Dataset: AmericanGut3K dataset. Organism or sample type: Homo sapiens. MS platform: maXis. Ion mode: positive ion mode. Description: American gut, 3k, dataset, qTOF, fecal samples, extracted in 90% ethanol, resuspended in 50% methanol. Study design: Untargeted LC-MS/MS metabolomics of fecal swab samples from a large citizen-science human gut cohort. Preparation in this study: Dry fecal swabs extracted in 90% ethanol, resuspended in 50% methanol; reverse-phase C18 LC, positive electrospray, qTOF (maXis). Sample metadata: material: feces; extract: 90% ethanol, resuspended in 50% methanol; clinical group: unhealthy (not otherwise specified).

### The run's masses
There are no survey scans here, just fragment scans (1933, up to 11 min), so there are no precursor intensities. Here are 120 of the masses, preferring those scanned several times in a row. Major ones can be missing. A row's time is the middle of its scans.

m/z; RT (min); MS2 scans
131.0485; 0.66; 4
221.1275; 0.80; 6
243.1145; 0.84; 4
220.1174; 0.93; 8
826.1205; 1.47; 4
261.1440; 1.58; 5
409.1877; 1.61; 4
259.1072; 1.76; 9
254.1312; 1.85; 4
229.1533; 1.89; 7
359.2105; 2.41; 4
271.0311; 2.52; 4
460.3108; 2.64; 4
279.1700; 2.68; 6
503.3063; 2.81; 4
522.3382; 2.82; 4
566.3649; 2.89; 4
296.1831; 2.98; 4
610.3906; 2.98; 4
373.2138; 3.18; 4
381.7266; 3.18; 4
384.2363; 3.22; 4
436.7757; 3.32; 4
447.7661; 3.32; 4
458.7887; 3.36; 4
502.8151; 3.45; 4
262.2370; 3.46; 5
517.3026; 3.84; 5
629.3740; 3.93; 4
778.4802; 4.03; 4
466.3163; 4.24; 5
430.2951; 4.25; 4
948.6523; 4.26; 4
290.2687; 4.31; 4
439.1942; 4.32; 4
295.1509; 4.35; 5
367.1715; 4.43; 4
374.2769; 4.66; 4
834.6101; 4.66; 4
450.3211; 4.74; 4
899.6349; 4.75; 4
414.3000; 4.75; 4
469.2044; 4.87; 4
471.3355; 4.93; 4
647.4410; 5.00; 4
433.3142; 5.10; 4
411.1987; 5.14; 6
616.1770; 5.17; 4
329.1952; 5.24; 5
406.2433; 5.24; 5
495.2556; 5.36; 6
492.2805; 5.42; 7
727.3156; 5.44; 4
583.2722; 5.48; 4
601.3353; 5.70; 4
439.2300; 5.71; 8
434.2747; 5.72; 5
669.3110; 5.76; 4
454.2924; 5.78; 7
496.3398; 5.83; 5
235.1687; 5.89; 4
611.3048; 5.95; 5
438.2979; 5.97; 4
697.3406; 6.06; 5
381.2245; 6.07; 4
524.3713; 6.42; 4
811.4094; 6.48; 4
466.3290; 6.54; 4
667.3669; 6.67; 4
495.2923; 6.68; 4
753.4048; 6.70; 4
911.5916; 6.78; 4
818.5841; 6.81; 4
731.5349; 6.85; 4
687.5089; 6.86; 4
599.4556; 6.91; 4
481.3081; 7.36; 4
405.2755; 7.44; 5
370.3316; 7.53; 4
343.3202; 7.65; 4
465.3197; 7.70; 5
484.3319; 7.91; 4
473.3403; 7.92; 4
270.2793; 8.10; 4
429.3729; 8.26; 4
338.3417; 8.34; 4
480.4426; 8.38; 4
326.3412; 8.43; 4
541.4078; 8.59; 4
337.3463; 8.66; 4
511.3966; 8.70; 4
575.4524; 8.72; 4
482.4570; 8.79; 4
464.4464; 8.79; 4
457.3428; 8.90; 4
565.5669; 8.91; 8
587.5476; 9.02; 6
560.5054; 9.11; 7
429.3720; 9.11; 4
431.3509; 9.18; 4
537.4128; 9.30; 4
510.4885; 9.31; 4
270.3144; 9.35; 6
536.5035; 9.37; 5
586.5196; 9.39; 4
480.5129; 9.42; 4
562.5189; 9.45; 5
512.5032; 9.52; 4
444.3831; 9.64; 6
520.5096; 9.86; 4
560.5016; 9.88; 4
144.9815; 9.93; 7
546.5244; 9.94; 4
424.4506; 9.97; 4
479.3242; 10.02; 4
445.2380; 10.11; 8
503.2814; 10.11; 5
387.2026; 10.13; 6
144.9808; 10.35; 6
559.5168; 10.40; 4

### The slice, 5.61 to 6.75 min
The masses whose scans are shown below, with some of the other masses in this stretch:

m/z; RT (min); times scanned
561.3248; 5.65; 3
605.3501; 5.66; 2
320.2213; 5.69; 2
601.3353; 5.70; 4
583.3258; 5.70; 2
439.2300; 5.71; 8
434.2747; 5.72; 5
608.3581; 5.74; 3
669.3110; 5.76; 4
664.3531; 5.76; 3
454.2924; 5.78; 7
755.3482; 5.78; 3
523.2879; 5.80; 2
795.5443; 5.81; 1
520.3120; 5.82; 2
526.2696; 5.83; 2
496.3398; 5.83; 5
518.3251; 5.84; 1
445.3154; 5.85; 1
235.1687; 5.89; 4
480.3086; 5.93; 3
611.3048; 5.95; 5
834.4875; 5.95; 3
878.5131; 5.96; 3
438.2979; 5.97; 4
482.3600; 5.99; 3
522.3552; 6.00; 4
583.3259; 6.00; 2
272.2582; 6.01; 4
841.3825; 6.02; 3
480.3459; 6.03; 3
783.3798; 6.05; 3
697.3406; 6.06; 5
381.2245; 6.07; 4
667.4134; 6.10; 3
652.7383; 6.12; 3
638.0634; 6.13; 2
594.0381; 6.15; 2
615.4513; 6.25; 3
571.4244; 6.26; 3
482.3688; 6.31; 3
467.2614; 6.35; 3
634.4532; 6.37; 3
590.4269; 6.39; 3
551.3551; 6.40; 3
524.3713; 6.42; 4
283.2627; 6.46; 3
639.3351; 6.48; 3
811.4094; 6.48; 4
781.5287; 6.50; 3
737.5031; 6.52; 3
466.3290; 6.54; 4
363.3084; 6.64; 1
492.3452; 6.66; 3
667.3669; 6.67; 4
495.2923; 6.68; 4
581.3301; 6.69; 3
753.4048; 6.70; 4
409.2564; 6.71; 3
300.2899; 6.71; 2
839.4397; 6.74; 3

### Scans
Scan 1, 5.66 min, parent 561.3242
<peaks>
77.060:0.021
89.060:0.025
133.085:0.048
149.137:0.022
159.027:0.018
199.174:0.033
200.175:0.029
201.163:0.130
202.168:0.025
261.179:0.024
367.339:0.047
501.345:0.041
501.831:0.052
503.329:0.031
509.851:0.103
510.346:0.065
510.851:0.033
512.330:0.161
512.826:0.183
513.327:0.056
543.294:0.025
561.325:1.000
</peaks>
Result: Best ion formula, uncertain: C26H50NaO11+. This scan alone may not settle the call.

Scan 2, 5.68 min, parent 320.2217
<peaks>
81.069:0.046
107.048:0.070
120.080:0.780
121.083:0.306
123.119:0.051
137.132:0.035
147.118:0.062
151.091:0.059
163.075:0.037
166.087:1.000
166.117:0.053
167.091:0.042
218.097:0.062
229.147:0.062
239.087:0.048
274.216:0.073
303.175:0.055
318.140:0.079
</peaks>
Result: The ion is C19H30NO3+. This scan alone may not settle the call.

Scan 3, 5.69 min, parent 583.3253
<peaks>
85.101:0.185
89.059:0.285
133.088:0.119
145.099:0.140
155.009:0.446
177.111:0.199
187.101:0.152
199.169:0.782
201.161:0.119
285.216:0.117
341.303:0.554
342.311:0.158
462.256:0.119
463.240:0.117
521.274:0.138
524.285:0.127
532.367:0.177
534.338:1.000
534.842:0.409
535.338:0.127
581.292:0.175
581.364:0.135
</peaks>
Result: Best ion formula, uncertain: C27H52O11P+. This ion alone may not settle the call.

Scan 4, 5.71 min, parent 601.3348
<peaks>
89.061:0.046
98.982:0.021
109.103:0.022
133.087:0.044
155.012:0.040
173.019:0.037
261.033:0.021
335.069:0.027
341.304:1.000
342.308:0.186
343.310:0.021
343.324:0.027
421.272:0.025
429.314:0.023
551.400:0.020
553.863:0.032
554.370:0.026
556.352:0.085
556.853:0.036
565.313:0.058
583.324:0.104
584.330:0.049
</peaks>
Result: Probably LPI 18:0, C27H53O12P, as [M+H]+.
Fragment ions: 583.324 = C27H52O11P+ (loss of H2O); 565.313 = C27H50O10P+ (loss of 2 H2O); 341.304 = C21H41O3+

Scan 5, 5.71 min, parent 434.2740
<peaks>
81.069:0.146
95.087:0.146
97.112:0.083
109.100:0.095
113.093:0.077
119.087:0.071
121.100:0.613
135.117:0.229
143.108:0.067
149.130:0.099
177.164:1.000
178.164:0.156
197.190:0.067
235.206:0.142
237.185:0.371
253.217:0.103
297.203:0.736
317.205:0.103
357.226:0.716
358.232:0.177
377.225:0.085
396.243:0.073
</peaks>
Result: Likely formula C21H36O8 ([M+NH4]+, ion C21H40NO8+). This scan alone may not settle the call.
Possible structures for C21H36O8 [M+NH4]+ (probability): [7-acetyloxy-4,4-bis(3-acetyloxypropyl)heptyl] acetate, CC(=O)OCCCC(CCCOC(C)=O)(CCCOC(C)=O)CCCOC(C)=O (18%); [(2S,3S,4R)-2,3,4-triacetyloxytridecyl] acetate, CCCCCCCCCC(OC(C)=O)C(OC(C)=O)C(COC(C)=O)OC(C)=O (3%); none of these (79%)
Fragment ions: 357.226 = C19H33O6+ (loss of C2H7NO2); 237.185 = C15H25O2+ (loss of C6H15NO6); 235.206 = C16H27O+ (loss of C5H13NO7); 197.190 = C13H25O+; 177.164 = C13H21+; 135.117 = C10H15+; 109.100 = C8H13+; 81.069 = C6H9+

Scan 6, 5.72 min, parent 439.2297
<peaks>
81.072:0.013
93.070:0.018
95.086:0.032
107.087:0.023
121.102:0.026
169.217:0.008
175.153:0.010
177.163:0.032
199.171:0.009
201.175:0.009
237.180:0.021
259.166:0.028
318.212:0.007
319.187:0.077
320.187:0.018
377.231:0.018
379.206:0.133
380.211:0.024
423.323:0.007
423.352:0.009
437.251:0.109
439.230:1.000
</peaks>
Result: Elutes with scan 5, and together they fit one molecule, C21H36O8, as [M+NH4]+ there and [M+Na]+ here. That would make the ion C21H36NaO8+.

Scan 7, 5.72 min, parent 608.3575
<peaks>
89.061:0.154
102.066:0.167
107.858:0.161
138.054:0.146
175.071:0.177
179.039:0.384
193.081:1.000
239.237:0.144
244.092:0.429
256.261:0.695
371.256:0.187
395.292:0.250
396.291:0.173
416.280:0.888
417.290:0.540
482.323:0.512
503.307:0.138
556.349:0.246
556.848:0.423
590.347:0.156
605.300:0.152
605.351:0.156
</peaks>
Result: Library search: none. No formula scored well. Neutral losses: H2O to 590.347.

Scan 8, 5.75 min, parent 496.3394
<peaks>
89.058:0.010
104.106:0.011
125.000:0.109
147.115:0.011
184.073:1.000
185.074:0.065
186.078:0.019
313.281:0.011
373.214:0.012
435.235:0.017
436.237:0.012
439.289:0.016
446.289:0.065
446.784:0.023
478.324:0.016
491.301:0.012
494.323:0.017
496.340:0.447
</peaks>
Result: The ion is C24H51NO7P+. This scan alone may not settle the call.
Fragment ions: 496.340 = C24H51NO7P+ (precursor); 184.073 = C5H15NO4P+; 125.000 = C2H6O4P+

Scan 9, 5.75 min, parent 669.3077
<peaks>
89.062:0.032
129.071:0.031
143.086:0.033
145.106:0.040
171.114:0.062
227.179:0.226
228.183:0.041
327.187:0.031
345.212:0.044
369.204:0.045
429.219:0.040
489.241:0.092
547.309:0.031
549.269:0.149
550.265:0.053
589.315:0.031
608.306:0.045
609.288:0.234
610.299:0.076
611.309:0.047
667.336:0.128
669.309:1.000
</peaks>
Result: Best ion formula, uncertain: C31H50NaO14+.
Fragment ions: 669.309 = C31H50NaO14+ (precursor); 610.299 = C31H46O12+•; 549.269 = C29H41O10+; 369.204 = C21H30NaO4+; 227.179 = C17H23+; 143.086 = C11H11+

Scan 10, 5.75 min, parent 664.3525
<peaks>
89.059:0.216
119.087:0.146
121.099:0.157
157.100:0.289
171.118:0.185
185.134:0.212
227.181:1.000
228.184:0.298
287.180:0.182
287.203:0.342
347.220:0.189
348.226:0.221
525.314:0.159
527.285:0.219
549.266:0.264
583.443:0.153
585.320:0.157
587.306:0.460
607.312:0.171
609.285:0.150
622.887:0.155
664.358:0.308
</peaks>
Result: Best ion formula, uncertain: C31H54NO14+. This ion alone may not settle the call.

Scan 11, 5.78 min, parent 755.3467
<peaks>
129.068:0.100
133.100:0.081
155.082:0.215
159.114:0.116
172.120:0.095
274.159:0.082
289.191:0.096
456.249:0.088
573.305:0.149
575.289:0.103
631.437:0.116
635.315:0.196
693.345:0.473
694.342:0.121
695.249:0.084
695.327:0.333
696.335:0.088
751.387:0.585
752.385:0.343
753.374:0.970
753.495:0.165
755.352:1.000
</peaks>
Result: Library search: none. No formula scored well. Neutral losses: C2H4O2 to 695.327. By mass alone: 133.100 C10H13+.

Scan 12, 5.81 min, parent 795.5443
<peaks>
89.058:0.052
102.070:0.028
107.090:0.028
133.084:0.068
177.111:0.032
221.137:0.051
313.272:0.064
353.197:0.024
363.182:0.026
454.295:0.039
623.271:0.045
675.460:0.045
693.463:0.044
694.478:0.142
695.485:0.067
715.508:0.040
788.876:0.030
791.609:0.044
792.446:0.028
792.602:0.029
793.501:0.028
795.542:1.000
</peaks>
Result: Best ion formula, uncertain: C39H80NaO14+. This ion alone may not settle the call.

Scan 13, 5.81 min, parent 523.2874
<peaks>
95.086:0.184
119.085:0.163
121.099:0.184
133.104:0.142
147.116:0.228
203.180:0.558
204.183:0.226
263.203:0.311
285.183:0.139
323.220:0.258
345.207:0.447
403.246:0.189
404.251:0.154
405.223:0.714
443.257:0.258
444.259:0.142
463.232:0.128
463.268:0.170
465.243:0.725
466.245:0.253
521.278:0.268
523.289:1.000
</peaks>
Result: Likely formula C26H44O9 ([M+Na]+, ion C26H44NaO9+).
Fragment ions: 523.289 = C26H44NaO9+ (precursor); 465.243 = C23H38NaO8+ (loss of C3H6O); 463.232 = C23H36NaO8+ (loss of C3H8O); 405.223 = C21H34NaO6+ (loss of C5H10O3); 404.251 = C22H37NaO5+•; 323.220 = C19H31O4+; 203.180 = C15H23+; 147.116 = C11H15+; 119.085 = C9H11+

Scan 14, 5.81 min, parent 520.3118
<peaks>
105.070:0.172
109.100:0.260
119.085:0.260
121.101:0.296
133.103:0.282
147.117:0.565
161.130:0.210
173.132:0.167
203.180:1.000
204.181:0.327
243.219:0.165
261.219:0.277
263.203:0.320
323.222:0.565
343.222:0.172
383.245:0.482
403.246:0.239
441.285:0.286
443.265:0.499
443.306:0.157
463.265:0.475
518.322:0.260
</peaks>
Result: Best ion formula, uncertain: C25H46NO10+.

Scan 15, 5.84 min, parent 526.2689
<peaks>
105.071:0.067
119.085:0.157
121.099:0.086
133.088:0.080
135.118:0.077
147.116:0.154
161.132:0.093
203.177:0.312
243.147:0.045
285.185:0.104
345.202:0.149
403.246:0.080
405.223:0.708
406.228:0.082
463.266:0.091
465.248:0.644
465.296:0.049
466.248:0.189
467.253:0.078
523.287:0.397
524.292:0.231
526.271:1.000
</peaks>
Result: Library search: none. No formula scored well. Neutral losses: C2H4O2 to 466.248. By mass alone: 161.132 C12H17+, 147.116 C11H15+, 119.085 C9H11+.

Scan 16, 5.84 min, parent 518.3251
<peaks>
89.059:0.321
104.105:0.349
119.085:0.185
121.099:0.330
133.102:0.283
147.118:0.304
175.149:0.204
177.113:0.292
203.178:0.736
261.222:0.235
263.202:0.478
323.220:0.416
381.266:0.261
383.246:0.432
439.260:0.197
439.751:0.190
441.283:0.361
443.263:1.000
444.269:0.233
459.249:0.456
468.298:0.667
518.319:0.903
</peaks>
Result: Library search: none. No formula scored well. Neutral losses: C3H9N to 459.249. By mass alone: 119.085 C9H11+, 89.059 C4H9O2+.

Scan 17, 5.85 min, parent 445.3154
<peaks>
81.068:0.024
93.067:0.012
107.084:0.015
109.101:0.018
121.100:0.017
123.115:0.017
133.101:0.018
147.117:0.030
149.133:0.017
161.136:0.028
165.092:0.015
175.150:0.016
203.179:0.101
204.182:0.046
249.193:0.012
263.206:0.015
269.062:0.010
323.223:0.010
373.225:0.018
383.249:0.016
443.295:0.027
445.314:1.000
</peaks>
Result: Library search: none. No formula scored well. By mass alone: 149.133 C11H17+, 133.101 C10H13+, 109.101 C8H13+, 107.084 C8H11+.

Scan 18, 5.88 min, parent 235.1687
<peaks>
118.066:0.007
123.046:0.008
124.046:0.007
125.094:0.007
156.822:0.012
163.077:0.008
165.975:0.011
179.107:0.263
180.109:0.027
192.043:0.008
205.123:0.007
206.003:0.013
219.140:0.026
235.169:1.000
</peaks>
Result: Likely 3,5-Ditert-butyl-4-hydroxybenzaldehyde, CC(C)(C)c1cc(C=O)cc(C(C)(C)C)c1O (C15H22O2, [M+H]+). This scan alone may not settle the call.
Possible structures for C15H22O2 [M+H]+ (probability): 3,5-Ditert-butyl-4-hydroxybenzaldehyde, CC(C)(C)c1cc(C=O)cc(C(C)(C)C)c1O (74%); 3,5-Di-tert-butylsalicylaldehyde, CC(C)(C)c1cc(C=O)c(O)c(C(C)(C)C)c1 (11%); none of these (15%)
Fragment ions: 235.169 = C15H23O2+ (precursor); 179.107 = C11H15O2+ (loss of C4H8)

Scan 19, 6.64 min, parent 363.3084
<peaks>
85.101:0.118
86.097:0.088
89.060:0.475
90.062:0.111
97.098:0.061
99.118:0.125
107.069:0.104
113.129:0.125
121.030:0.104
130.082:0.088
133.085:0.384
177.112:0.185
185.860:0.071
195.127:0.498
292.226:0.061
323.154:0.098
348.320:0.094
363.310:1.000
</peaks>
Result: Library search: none. No formula scored well. By mass alone: 107.069 C4H11O3+, 89.060 C4H9O2+, 86.097 C5H12N+, 85.101 C6H13+.

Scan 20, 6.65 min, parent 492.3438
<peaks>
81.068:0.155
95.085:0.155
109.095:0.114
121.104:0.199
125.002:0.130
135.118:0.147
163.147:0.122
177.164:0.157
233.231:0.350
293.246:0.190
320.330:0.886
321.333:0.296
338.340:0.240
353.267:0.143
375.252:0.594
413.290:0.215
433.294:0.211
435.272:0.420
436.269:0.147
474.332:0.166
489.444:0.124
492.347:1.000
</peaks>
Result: Tentatively the lipid LPE O-20:2 (C25H50NO6P, [M+H]+). This scan alone may not settle the call.
Fragment ions: 492.347 = C25H51NO6P+ (precursor); 474.332 = C25H49NO5P+ (loss of H2O); 338.340 = C22H44NO+ (loss of C3H7O5P); 320.330 = C22H42N+ (loss of C3H9O6P); 293.246 = C19H33O2+; 177.164 = C13H21+; 163.147 = C12H19+; 95.085 = C7H11+

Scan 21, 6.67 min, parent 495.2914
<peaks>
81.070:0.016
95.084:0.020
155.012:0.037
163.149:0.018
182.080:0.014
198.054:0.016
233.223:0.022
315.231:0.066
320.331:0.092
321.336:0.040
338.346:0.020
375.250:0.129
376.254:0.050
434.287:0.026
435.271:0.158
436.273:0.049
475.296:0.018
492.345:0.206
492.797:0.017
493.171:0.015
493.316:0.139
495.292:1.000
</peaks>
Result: Best ion formula, uncertain: C25H44NaO8+. This scan alone may not settle the call.

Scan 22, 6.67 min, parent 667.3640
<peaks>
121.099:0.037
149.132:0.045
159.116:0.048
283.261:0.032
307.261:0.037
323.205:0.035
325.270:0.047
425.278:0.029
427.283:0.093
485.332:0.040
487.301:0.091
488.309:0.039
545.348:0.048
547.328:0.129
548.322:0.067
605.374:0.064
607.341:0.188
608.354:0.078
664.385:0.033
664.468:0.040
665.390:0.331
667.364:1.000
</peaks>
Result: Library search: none. No formula scored well. Neutral losses: C2H4O2 to 607.341, C6H12O6 to 487.301. By mass alone: 159.116 C12H15+, 149.132 C11H17+.

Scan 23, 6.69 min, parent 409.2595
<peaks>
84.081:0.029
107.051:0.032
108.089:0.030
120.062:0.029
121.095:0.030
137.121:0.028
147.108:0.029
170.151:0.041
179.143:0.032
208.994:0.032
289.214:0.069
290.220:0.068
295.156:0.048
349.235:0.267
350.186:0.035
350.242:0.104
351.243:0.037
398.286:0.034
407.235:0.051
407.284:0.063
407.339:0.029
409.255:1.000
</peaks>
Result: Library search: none. No formula scored well. Neutral losses: C3H9N to 350.186. By mass alone: 84.081 C5H10N+.

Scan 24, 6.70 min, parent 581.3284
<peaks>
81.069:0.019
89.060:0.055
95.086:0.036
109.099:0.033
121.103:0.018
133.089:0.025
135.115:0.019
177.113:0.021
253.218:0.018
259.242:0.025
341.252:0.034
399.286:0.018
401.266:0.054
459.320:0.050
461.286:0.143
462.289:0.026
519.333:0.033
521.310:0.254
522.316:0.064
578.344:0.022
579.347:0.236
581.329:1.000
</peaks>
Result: Best ion formula, uncertain: C29H50NaO10+.
Fragment ions: 581.329 = C29H50NaO10+ (precursor); 521.310 = C29H45O8+; 401.266 = C23H38NaO4+ (loss of C6H12O6); 259.242 = C19H31+; 95.086 = C7H11+; 89.060 = C4H9O2+; 81.069 = C6H9+

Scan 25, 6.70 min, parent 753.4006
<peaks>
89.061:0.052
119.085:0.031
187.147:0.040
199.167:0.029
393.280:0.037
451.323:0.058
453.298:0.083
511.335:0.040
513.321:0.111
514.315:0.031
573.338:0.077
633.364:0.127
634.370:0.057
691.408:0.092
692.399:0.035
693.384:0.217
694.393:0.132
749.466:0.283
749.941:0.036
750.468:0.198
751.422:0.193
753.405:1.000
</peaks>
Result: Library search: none. No formula scored well. Neutral losses: C6H12O6 to 573.338. By mass alone: 119.085 C9H11+.

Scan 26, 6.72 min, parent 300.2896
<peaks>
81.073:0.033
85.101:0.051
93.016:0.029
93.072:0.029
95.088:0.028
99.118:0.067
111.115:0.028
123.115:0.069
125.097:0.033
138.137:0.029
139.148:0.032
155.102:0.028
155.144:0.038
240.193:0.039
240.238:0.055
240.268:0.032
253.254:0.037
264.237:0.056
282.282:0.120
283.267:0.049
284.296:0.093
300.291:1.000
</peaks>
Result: The ion is C18H38NO2+.

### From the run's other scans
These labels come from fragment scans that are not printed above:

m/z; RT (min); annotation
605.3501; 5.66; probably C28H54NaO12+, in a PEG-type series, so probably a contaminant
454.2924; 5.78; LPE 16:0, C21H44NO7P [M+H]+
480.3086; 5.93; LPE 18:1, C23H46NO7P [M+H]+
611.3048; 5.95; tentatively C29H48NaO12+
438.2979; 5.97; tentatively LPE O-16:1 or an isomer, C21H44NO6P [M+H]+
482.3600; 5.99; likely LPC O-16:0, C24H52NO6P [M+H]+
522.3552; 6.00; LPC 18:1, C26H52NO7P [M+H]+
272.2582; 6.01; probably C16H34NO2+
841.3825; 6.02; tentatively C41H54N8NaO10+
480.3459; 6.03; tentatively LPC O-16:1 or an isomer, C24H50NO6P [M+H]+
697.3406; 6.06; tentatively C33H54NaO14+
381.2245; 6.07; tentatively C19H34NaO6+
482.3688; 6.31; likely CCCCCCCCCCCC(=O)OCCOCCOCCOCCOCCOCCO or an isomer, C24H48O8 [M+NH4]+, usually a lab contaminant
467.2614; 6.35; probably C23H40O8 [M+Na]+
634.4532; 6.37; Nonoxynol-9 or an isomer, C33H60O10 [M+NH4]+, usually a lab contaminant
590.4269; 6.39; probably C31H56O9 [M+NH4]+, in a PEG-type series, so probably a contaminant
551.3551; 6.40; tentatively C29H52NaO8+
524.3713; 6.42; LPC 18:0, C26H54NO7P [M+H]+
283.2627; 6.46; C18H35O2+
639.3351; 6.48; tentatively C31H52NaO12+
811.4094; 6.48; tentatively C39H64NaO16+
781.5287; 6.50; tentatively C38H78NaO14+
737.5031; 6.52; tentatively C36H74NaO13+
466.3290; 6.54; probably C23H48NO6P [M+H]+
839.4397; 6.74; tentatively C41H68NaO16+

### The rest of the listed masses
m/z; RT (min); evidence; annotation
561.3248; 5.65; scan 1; tentatively C26H50NaO11+, in a PEG-type series, so probably a contaminant
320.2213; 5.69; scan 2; probably C19H30NO3+
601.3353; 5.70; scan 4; likely LPI 18:0, C27H53O12P [M+H]+
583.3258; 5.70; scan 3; tentatively C27H52O11P+
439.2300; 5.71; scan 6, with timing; probably [M+Na]+ of the molecule that gives 434.2747 (C21H36O8)
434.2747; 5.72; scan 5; probably C21H36O8 [M+NH4]+
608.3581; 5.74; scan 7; unassigned
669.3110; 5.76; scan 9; tentatively C31H50NaO14+
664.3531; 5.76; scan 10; tentatively C31H54NO14+
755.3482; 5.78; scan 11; unassigned
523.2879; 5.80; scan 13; probably C26H44O9 [M+Na]+
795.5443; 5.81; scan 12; tentatively C39H80NaO14+
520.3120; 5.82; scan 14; tentatively C25H46NO10+
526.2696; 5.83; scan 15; unassigned
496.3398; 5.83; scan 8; probably C24H51NO7P+
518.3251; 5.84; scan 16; unassigned
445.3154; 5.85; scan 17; unassigned
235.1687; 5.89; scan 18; likely 3,5-Ditert-butyl-4-hydroxybenzaldehyde, C15H22O2 [M+H]+, usually a lab contaminant
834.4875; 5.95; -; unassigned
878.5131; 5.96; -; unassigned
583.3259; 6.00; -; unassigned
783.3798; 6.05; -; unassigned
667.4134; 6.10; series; probably an ethoxylated polymer, one of a series with steps of C2H4O
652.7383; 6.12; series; probably an ethoxylated polymer, one of a series with steps of C2H4O
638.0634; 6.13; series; probably an ethoxylated polymer, one of a series with steps of C2H4O
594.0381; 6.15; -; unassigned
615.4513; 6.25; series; probably an ethoxylated polymer, one of a series with steps of C2H4O
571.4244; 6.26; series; probably an ethoxylated polymer, one of a series with steps of C2H4O
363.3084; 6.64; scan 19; unassigned
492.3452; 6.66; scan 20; tentatively LPE O-20:2, C25H50NO6P [M+H]+
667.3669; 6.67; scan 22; unassigned
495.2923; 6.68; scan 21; tentatively C25H44NaO8+
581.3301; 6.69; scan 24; tentatively C29H50NaO10+
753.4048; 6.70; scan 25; unassigned
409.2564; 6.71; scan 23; unassigned
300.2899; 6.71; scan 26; probably C18H38NO2+

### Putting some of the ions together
- At 5.72 min, 2 masses probably come from one molecule, C21H36O8: 434.2747 [M+NH4]+ and 439.2300 [M+Na]+.